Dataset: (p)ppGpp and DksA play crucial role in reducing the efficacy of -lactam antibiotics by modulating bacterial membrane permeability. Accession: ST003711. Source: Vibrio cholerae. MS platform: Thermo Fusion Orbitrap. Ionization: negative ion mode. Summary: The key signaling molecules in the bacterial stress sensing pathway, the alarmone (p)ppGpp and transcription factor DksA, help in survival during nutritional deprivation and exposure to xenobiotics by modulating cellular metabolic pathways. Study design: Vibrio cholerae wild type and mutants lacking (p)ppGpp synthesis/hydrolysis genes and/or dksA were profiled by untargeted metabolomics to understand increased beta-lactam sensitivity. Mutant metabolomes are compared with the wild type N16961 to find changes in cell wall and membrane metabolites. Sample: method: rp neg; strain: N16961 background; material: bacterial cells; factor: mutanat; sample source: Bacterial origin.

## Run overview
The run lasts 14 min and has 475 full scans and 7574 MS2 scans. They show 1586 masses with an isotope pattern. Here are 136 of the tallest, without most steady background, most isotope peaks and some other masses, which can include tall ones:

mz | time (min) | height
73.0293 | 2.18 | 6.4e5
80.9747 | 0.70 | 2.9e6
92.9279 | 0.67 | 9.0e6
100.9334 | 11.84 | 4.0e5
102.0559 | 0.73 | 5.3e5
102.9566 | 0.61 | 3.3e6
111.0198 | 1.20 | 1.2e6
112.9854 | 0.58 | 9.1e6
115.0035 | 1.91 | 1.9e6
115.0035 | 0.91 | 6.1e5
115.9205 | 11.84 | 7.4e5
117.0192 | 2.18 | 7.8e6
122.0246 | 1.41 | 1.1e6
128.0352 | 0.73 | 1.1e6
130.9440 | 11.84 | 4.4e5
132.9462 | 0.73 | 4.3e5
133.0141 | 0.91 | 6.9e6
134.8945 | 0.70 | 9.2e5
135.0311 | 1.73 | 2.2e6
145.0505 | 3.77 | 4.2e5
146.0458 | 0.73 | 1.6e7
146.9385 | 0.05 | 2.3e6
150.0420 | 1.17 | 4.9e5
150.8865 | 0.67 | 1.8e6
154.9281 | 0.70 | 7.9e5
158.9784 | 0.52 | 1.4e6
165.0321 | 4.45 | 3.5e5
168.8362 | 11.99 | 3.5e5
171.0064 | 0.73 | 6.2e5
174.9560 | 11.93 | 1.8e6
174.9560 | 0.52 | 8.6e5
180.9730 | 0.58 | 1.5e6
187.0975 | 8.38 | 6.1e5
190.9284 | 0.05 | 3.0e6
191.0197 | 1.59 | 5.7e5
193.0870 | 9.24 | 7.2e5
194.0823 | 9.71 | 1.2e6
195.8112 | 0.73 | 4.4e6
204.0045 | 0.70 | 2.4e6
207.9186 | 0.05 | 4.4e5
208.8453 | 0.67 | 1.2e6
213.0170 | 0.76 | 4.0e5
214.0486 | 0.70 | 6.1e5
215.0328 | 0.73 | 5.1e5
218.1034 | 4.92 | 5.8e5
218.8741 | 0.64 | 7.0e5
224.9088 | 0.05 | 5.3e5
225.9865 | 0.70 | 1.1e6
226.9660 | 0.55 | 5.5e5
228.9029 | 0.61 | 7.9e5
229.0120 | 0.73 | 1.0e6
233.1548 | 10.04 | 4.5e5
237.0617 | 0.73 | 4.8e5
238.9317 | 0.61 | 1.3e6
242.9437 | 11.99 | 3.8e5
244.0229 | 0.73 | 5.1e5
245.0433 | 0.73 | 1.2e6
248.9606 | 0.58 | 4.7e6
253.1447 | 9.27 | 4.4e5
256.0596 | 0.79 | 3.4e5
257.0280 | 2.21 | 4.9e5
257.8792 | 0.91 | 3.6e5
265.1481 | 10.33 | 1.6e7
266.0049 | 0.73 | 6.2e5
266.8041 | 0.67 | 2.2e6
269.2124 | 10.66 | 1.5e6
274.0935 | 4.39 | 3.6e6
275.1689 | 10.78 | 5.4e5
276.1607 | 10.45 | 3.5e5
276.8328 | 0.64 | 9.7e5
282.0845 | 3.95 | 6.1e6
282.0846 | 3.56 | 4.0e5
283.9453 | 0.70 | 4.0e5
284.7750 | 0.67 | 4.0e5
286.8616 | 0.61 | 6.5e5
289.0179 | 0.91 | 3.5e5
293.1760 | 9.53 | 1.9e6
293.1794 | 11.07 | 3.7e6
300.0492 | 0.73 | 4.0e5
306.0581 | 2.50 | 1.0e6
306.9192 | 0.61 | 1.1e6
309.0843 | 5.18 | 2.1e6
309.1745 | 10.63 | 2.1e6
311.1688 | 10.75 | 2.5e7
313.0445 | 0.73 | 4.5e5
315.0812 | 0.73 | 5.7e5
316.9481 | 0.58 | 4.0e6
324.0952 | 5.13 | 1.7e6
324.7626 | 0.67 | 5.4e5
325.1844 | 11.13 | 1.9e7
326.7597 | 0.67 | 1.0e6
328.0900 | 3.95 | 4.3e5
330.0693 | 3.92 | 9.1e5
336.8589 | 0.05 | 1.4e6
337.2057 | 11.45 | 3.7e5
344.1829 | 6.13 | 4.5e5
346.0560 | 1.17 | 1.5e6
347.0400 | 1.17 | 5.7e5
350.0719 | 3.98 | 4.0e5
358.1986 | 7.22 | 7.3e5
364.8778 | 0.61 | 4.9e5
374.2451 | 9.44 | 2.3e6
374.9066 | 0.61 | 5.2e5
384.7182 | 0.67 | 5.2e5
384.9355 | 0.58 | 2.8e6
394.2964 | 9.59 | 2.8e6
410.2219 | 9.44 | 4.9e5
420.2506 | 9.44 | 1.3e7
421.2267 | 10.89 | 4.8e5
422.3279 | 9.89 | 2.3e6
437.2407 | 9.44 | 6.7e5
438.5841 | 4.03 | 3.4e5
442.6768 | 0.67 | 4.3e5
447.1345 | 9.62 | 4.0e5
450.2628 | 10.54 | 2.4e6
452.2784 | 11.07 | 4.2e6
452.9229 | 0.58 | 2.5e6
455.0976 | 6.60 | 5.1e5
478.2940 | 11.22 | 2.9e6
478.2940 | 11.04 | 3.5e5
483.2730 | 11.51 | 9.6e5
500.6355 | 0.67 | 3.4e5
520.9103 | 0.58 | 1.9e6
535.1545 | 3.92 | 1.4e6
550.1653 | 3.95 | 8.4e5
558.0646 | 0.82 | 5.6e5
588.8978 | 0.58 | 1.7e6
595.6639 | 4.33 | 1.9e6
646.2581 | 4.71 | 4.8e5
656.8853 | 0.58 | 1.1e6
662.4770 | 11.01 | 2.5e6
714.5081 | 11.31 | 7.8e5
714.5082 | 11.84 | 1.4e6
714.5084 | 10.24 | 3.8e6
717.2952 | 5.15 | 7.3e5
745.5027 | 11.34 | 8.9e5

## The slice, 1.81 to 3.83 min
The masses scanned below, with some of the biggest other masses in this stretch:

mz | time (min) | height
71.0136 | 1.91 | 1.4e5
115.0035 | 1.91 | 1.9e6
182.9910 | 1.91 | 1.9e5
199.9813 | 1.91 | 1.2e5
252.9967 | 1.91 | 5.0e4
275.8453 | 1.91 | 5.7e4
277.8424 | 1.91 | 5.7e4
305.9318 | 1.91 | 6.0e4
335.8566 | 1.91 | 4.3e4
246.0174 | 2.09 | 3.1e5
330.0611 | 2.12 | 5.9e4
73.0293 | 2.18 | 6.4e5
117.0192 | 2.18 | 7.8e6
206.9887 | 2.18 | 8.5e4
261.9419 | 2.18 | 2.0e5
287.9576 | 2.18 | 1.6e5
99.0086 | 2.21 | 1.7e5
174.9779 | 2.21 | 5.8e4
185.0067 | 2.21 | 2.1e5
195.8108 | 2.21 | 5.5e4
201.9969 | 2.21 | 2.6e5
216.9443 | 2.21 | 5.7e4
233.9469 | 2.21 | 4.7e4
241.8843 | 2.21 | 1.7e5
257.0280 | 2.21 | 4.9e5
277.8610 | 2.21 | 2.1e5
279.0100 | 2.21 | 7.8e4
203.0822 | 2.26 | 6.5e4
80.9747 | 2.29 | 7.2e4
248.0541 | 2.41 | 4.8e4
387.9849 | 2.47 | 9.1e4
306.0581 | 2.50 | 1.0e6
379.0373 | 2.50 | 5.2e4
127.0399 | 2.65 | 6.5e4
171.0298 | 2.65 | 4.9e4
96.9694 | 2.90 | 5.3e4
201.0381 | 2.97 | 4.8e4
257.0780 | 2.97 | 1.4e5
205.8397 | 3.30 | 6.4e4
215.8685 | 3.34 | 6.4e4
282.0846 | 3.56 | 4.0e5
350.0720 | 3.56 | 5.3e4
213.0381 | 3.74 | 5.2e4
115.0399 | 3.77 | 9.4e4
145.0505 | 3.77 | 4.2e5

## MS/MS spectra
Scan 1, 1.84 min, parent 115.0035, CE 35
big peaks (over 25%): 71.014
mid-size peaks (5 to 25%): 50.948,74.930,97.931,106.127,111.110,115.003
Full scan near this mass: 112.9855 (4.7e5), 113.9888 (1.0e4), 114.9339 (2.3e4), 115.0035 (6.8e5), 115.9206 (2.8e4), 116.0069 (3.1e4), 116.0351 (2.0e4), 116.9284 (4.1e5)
The ion is C4H3O4-.

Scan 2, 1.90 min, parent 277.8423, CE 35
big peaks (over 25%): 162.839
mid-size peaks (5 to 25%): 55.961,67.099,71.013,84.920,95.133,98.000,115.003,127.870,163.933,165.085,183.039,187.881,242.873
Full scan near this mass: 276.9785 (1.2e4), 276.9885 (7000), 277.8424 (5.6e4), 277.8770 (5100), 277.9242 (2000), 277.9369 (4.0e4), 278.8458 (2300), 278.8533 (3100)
Likely inorganic or metal-containing ion.

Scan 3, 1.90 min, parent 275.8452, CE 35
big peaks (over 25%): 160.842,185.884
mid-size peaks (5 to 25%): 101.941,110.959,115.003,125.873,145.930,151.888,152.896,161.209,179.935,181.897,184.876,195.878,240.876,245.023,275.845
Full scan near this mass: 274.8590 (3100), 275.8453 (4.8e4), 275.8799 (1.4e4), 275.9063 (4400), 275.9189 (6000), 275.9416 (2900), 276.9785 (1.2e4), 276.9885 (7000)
Likely inorganic or metal-containing ion.

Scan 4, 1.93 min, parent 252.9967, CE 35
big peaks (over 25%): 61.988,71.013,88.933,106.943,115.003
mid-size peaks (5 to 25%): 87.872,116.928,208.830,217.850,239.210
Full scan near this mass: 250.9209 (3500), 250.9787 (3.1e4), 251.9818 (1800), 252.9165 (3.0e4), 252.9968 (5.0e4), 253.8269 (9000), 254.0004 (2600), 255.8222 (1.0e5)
Comes out with scan 1, and together they fit one molecule, C4H4O4, as [M-H]- there and [2M+Na-2H]- here. From this scan alone: Likely inorganic or metal-containing ion.

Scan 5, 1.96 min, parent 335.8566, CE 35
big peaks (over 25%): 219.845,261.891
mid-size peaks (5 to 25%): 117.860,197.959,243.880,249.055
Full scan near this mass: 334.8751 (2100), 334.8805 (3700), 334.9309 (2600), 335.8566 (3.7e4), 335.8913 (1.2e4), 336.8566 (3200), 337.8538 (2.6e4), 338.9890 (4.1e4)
Likely inorganic or metal-containing ion.

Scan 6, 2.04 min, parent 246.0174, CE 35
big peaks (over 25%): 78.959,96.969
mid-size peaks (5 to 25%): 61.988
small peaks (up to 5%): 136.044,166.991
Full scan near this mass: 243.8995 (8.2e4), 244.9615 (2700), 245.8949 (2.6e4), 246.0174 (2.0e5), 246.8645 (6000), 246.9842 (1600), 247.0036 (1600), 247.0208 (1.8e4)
Peaks explained: 96.969 H2O4P-, 78.959 O3P-. The ion is C8H9NO6P-.

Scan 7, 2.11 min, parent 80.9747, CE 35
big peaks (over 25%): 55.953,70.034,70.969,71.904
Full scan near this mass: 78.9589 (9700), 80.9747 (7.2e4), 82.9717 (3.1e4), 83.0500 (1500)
Likely inorganic or metal-containing ion.

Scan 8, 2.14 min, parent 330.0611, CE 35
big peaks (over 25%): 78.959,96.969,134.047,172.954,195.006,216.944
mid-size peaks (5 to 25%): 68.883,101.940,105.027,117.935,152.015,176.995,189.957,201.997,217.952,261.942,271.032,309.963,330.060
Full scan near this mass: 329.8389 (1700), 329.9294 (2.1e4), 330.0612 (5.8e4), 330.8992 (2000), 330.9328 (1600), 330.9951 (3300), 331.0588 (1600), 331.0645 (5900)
Tentatively Deoxyadenosine monophosphate, Nc1ncnc2c1ncn2C1CC(O)C(COP(=O)(O)O)O1 (C10H14N5O6P, [M-H]-). Likely class: Purine nucleotides.
Ranked candidates for C10H14N5O6P [M-H]-:
- Deoxyadenosine monophosphate, Nc1ncnc2c1ncn2C1CC(O)C(COP(=O)(O)O)O1: 0.61
- Nc1ncc2ncn(C3CC(O)C(COP(=O)(O)O)O3)c2n1: 0.09
- Nc1ncnc2c1ncn2C1OC(COP(=O)(O)O)CC1O: 0.06
- Nc1ncnc2c1ncn2C1CC(OP(=O)(O)O)C(CO)O1: 0.04
- not listed: 0.20

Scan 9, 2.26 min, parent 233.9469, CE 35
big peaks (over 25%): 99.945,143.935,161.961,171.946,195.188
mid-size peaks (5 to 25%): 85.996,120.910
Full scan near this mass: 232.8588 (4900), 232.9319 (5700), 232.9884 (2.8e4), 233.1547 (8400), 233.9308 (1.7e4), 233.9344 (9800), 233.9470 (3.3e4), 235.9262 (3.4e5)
Likely inorganic or metal-containing ion.

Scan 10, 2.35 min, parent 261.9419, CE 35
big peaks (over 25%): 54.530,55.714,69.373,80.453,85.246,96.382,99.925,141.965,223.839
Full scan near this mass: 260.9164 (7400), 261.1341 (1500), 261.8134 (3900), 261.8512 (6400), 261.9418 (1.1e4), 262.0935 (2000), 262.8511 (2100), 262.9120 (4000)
Likely inorganic or metal-containing ion. A better scan would help confirm this. The spectrum may be mixed.

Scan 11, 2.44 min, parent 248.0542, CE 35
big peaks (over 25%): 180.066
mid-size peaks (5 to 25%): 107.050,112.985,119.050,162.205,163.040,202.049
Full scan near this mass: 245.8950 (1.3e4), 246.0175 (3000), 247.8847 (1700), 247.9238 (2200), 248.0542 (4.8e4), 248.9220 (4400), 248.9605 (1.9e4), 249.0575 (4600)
The ion is C10H11NNaO5-. Likely class: Carboxylic acids and derivatives. Another ion of the same compound would help confirm this.

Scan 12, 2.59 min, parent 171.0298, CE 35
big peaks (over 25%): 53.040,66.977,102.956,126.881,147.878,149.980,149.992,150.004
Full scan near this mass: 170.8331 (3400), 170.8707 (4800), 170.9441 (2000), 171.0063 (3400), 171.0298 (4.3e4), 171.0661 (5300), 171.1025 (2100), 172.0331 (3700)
Likely inorganic or metal-containing ion.

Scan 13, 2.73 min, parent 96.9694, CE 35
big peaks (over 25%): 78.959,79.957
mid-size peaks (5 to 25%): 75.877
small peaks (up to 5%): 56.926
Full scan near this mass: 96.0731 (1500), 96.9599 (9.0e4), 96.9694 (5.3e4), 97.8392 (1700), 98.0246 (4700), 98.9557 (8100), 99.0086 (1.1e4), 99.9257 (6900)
Likely inorganic or metal-containing ion. The spectrum may be mixed.

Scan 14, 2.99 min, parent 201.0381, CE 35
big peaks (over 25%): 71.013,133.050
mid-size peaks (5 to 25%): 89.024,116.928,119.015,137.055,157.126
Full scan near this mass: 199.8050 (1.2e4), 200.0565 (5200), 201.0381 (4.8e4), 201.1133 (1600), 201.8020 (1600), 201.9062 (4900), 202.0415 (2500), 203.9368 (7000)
The ion is C6H10NaO6-. Another ion of the same compound would help confirm this.

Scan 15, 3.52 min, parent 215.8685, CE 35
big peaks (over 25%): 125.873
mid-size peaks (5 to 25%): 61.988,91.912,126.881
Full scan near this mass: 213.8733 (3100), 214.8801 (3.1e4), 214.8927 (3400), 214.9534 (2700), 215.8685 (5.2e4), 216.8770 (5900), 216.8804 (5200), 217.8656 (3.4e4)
Likely inorganic or metal-containing ion.

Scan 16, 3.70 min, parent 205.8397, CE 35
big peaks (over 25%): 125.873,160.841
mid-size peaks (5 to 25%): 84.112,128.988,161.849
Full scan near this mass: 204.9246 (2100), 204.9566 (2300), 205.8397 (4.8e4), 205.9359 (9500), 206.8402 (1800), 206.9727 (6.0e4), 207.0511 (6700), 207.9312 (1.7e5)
Likely inorganic or metal-containing ion. A better scan would help confirm this.

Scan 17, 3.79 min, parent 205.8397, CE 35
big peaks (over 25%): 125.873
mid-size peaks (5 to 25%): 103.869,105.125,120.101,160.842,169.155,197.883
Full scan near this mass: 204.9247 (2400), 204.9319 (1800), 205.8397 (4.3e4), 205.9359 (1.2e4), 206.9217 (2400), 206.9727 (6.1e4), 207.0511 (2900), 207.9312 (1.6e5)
Likely inorganic or metal-containing ion.

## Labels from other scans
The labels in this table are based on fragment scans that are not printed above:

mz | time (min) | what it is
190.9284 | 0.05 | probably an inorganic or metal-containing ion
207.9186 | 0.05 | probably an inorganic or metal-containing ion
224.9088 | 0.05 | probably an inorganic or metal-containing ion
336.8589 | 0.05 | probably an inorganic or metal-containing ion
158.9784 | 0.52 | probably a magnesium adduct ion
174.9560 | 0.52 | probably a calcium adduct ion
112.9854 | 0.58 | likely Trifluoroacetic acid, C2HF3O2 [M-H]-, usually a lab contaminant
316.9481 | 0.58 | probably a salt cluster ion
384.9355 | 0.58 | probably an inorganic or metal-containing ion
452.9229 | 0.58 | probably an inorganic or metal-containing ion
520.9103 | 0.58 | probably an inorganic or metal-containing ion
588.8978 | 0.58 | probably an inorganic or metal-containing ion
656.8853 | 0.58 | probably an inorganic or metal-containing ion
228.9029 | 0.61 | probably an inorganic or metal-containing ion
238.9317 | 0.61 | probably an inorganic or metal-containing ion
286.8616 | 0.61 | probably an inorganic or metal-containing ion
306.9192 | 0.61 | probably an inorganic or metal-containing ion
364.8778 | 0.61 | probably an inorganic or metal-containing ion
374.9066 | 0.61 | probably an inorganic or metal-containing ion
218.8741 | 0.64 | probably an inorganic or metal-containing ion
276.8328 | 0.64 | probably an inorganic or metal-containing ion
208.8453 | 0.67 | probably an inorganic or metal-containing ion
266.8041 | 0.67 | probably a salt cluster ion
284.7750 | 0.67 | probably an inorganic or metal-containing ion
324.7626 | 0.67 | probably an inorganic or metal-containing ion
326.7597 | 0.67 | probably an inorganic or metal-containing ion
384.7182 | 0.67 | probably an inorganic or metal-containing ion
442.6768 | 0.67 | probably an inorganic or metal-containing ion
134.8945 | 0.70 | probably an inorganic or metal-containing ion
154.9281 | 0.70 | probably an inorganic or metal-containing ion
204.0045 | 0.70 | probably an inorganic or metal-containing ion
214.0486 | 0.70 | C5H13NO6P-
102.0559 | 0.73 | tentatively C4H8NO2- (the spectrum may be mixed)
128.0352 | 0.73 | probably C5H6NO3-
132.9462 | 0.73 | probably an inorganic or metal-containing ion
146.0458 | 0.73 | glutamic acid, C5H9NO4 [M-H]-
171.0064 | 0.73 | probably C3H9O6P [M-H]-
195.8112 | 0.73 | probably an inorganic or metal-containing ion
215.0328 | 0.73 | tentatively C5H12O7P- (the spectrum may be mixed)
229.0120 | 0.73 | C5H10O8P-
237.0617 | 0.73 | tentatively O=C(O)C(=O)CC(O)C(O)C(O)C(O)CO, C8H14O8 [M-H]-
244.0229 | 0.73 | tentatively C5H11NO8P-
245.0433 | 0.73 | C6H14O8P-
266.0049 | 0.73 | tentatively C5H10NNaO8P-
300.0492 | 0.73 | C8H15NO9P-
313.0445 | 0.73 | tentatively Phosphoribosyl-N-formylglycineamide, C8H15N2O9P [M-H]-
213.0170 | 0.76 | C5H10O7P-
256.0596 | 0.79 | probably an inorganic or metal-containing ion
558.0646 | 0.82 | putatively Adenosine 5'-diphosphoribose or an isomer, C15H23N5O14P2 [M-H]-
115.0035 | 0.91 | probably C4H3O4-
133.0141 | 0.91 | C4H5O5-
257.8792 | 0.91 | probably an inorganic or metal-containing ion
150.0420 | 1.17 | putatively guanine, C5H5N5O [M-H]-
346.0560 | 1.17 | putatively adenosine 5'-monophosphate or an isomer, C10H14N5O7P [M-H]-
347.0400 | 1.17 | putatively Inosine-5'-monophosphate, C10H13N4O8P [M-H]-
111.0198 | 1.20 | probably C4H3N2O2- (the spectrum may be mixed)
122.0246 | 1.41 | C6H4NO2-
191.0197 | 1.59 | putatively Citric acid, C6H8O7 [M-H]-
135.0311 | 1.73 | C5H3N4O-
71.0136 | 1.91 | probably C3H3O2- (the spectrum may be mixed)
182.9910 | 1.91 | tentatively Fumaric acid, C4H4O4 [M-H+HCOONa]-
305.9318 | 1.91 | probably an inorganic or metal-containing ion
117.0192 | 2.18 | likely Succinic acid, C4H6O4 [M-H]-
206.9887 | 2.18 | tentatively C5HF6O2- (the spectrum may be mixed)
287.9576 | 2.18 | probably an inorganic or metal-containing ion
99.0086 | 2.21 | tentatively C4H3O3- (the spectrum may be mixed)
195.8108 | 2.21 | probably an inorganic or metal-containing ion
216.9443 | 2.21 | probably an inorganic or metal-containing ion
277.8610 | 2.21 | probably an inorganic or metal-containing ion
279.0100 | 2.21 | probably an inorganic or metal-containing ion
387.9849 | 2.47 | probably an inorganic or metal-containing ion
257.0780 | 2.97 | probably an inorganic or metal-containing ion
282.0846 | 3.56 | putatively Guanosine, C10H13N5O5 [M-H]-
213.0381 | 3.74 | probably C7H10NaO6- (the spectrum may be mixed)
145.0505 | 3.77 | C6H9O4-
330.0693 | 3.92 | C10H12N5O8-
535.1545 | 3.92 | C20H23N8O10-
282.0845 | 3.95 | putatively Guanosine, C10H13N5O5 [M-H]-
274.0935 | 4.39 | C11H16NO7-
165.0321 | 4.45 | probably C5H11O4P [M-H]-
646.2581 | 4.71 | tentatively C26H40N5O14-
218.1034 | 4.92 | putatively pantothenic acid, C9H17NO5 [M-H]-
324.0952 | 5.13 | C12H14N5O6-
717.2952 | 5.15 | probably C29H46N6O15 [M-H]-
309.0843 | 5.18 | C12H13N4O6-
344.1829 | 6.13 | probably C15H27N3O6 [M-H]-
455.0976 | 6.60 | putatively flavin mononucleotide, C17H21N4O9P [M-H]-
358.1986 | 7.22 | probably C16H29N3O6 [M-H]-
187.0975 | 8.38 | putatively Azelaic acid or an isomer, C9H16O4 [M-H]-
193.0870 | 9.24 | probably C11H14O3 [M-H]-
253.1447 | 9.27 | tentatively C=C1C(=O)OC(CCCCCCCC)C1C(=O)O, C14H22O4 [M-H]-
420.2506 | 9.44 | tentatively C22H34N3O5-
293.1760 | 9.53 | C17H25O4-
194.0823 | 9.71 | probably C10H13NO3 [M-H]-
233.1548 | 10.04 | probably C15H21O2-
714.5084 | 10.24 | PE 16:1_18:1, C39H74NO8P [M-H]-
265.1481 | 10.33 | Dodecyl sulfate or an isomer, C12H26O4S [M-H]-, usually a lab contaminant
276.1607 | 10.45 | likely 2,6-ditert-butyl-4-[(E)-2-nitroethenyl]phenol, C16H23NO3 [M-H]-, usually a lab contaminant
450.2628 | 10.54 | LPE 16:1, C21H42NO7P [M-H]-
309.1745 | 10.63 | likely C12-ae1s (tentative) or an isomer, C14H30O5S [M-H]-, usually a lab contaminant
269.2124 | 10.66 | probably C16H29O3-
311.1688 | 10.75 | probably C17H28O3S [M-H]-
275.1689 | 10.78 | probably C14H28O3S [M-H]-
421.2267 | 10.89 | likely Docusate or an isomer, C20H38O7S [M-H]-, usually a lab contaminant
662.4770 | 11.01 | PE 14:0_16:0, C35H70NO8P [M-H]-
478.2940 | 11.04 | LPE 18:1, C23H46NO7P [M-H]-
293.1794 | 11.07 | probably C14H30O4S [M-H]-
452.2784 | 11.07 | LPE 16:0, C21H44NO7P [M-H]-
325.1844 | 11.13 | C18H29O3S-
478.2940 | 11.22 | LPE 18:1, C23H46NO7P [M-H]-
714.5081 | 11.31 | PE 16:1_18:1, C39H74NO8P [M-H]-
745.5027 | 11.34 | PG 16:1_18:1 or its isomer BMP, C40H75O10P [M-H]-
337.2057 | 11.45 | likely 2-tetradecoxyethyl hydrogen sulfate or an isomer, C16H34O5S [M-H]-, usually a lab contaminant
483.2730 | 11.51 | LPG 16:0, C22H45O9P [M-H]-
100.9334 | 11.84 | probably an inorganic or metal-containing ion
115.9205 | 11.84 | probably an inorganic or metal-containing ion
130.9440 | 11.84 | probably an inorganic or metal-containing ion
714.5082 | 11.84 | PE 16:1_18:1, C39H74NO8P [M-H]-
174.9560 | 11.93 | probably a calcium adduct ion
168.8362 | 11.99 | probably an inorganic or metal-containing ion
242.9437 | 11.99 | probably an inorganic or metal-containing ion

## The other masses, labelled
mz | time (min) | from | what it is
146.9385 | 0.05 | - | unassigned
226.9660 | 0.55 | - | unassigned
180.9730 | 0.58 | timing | probably [M-H+HCOONa]- of the molecule that gives 112.9854 (likely Trifluoroacetic acid), usually a lab contaminant
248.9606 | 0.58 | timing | probably [2M+Na-2H]- of the molecule that gives 112.9854 (likely Trifluoroacetic acid), usually a lab contaminant
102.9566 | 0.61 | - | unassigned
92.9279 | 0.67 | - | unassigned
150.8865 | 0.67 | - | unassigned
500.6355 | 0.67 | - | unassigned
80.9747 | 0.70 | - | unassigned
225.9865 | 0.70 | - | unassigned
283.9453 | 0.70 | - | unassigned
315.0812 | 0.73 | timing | probably [2M+Na-2H]- of the molecule that gives 146.0458 (glutamic acid)
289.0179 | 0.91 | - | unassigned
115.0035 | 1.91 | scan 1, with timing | probably [M-H]- of the molecule that gives 182.9910 (tentatively Fumaric acid)
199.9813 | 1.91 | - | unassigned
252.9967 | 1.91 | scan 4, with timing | probably [2M+Na-2H]- of the molecule that gives 182.9910 (tentatively Fumaric acid)
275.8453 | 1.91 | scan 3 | probably an inorganic or metal-containing ion
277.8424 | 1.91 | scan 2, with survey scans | probably an isotope peak of 275.8453
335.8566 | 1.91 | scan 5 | probably an inorganic or metal-containing ion
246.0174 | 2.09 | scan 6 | C8H9NO6P-
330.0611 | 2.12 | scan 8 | tentatively Deoxyadenosine monophosphate, C10H14N5O6P [M-H]-
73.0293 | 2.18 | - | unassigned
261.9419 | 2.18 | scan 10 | probably an inorganic or metal-containing ion
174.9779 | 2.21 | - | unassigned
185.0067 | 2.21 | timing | probably [M-H+HCOONa]- of the molecule that gives 117.0192 (likely Succinic acid)
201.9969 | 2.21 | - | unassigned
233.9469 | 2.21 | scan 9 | probably an inorganic or metal-containing ion
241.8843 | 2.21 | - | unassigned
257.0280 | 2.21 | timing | probably [2M+Na-2H]- of the molecule that gives 117.0192 (likely Succinic acid)
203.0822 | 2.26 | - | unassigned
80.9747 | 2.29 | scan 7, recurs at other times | probably an inorganic or metal-containing ion (perhaps background, or a peak's tail)
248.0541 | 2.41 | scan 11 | probably C10H11NNaO5-
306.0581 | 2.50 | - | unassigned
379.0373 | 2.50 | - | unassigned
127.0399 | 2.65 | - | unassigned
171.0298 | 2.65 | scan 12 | probably an inorganic or metal-containing ion
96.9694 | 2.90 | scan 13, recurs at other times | probably an inorganic or metal-containing ion (perhaps background, or a peak's tail)
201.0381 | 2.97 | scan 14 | probably C6H10NaO6-
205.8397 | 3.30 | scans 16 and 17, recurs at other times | probably an inorganic or metal-containing ion (perhaps background, or a peak's tail)
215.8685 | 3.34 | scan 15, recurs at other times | probably an inorganic or metal-containing ion (perhaps background, or a peak's tail)
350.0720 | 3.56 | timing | probably [M-H+HCOONa]- of the molecule that gives 282.0846 (putatively Guanosine)
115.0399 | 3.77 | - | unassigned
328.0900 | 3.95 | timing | probably [M+HCOO]- of the molecule that gives 282.0845 (putatively Guanosine)
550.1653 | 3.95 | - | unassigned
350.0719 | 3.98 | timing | probably [M-H+HCOONa]- of the molecule that gives 282.0845 (putatively Guanosine)
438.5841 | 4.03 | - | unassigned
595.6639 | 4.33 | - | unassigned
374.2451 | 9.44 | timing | probably [M-H]- of the molecule that gives 420.2506 (tentatively C21H33N3O3)
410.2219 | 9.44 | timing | probably [M+Cl]- of the molecule that gives 420.2506 (tentatively C21H33N3O3)
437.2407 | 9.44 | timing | probably [M+NO3]- of the molecule that gives 420.2506 (tentatively C21H33N3O3)
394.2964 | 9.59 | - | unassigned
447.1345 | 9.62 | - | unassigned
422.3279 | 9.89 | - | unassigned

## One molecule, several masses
- At 0.58 min, 3 masses probably come from one molecule, likely Trifluoroacetic acid (C2HF3O2), usually a lab contaminant: 112.9854 [M-H]-, 180.9730 [M-H+HCOONa]- and 248.9606 [2M+Na-2H]-.
- At 0.73 min, 2 masses probably come from one molecule, glutamic acid (C5H9NO4): 146.0458 [M-H]- and 315.0812 [2M+Na-2H]-.
- At 1.91 min, 3 masses probably come from one molecule, tentatively Fumaric acid (C4H4O4): 182.9910 [M-H+HCOONa]-, 115.0035 [M-H]- and 252.9967 [2M+Na-2H]-.
- At 2.18 min, 3 masses probably come from one molecule, likely Succinic acid (C4H6O4): 117.0192 [M-H]-, 185.0067 [M-H+HCOONa]- and 257.0280 [2M+Na-2H]-.
- At 3.56 min, 2 masses probably come from one molecule, putatively Guanosine (C10H13N5O5): 282.0846 [M-H]- and 350.0720 [M-H+HCOONa]-.
- At 3.95 min, 3 masses probably come from one molecule, putatively Guanosine (C10H13N5O5): 282.0845 [M-H]-, 328.0900 [M+HCOO]- and 350.0719 [M-H+HCOONa]-.
- At 9.44 min, 4 masses probably come from one molecule, C21H33N3O3: 420.2506 [M+HCOO]-, 374.2451 [M-H]-, 410.2219 [M+Cl]- and 437.2407 [M+NO3]-.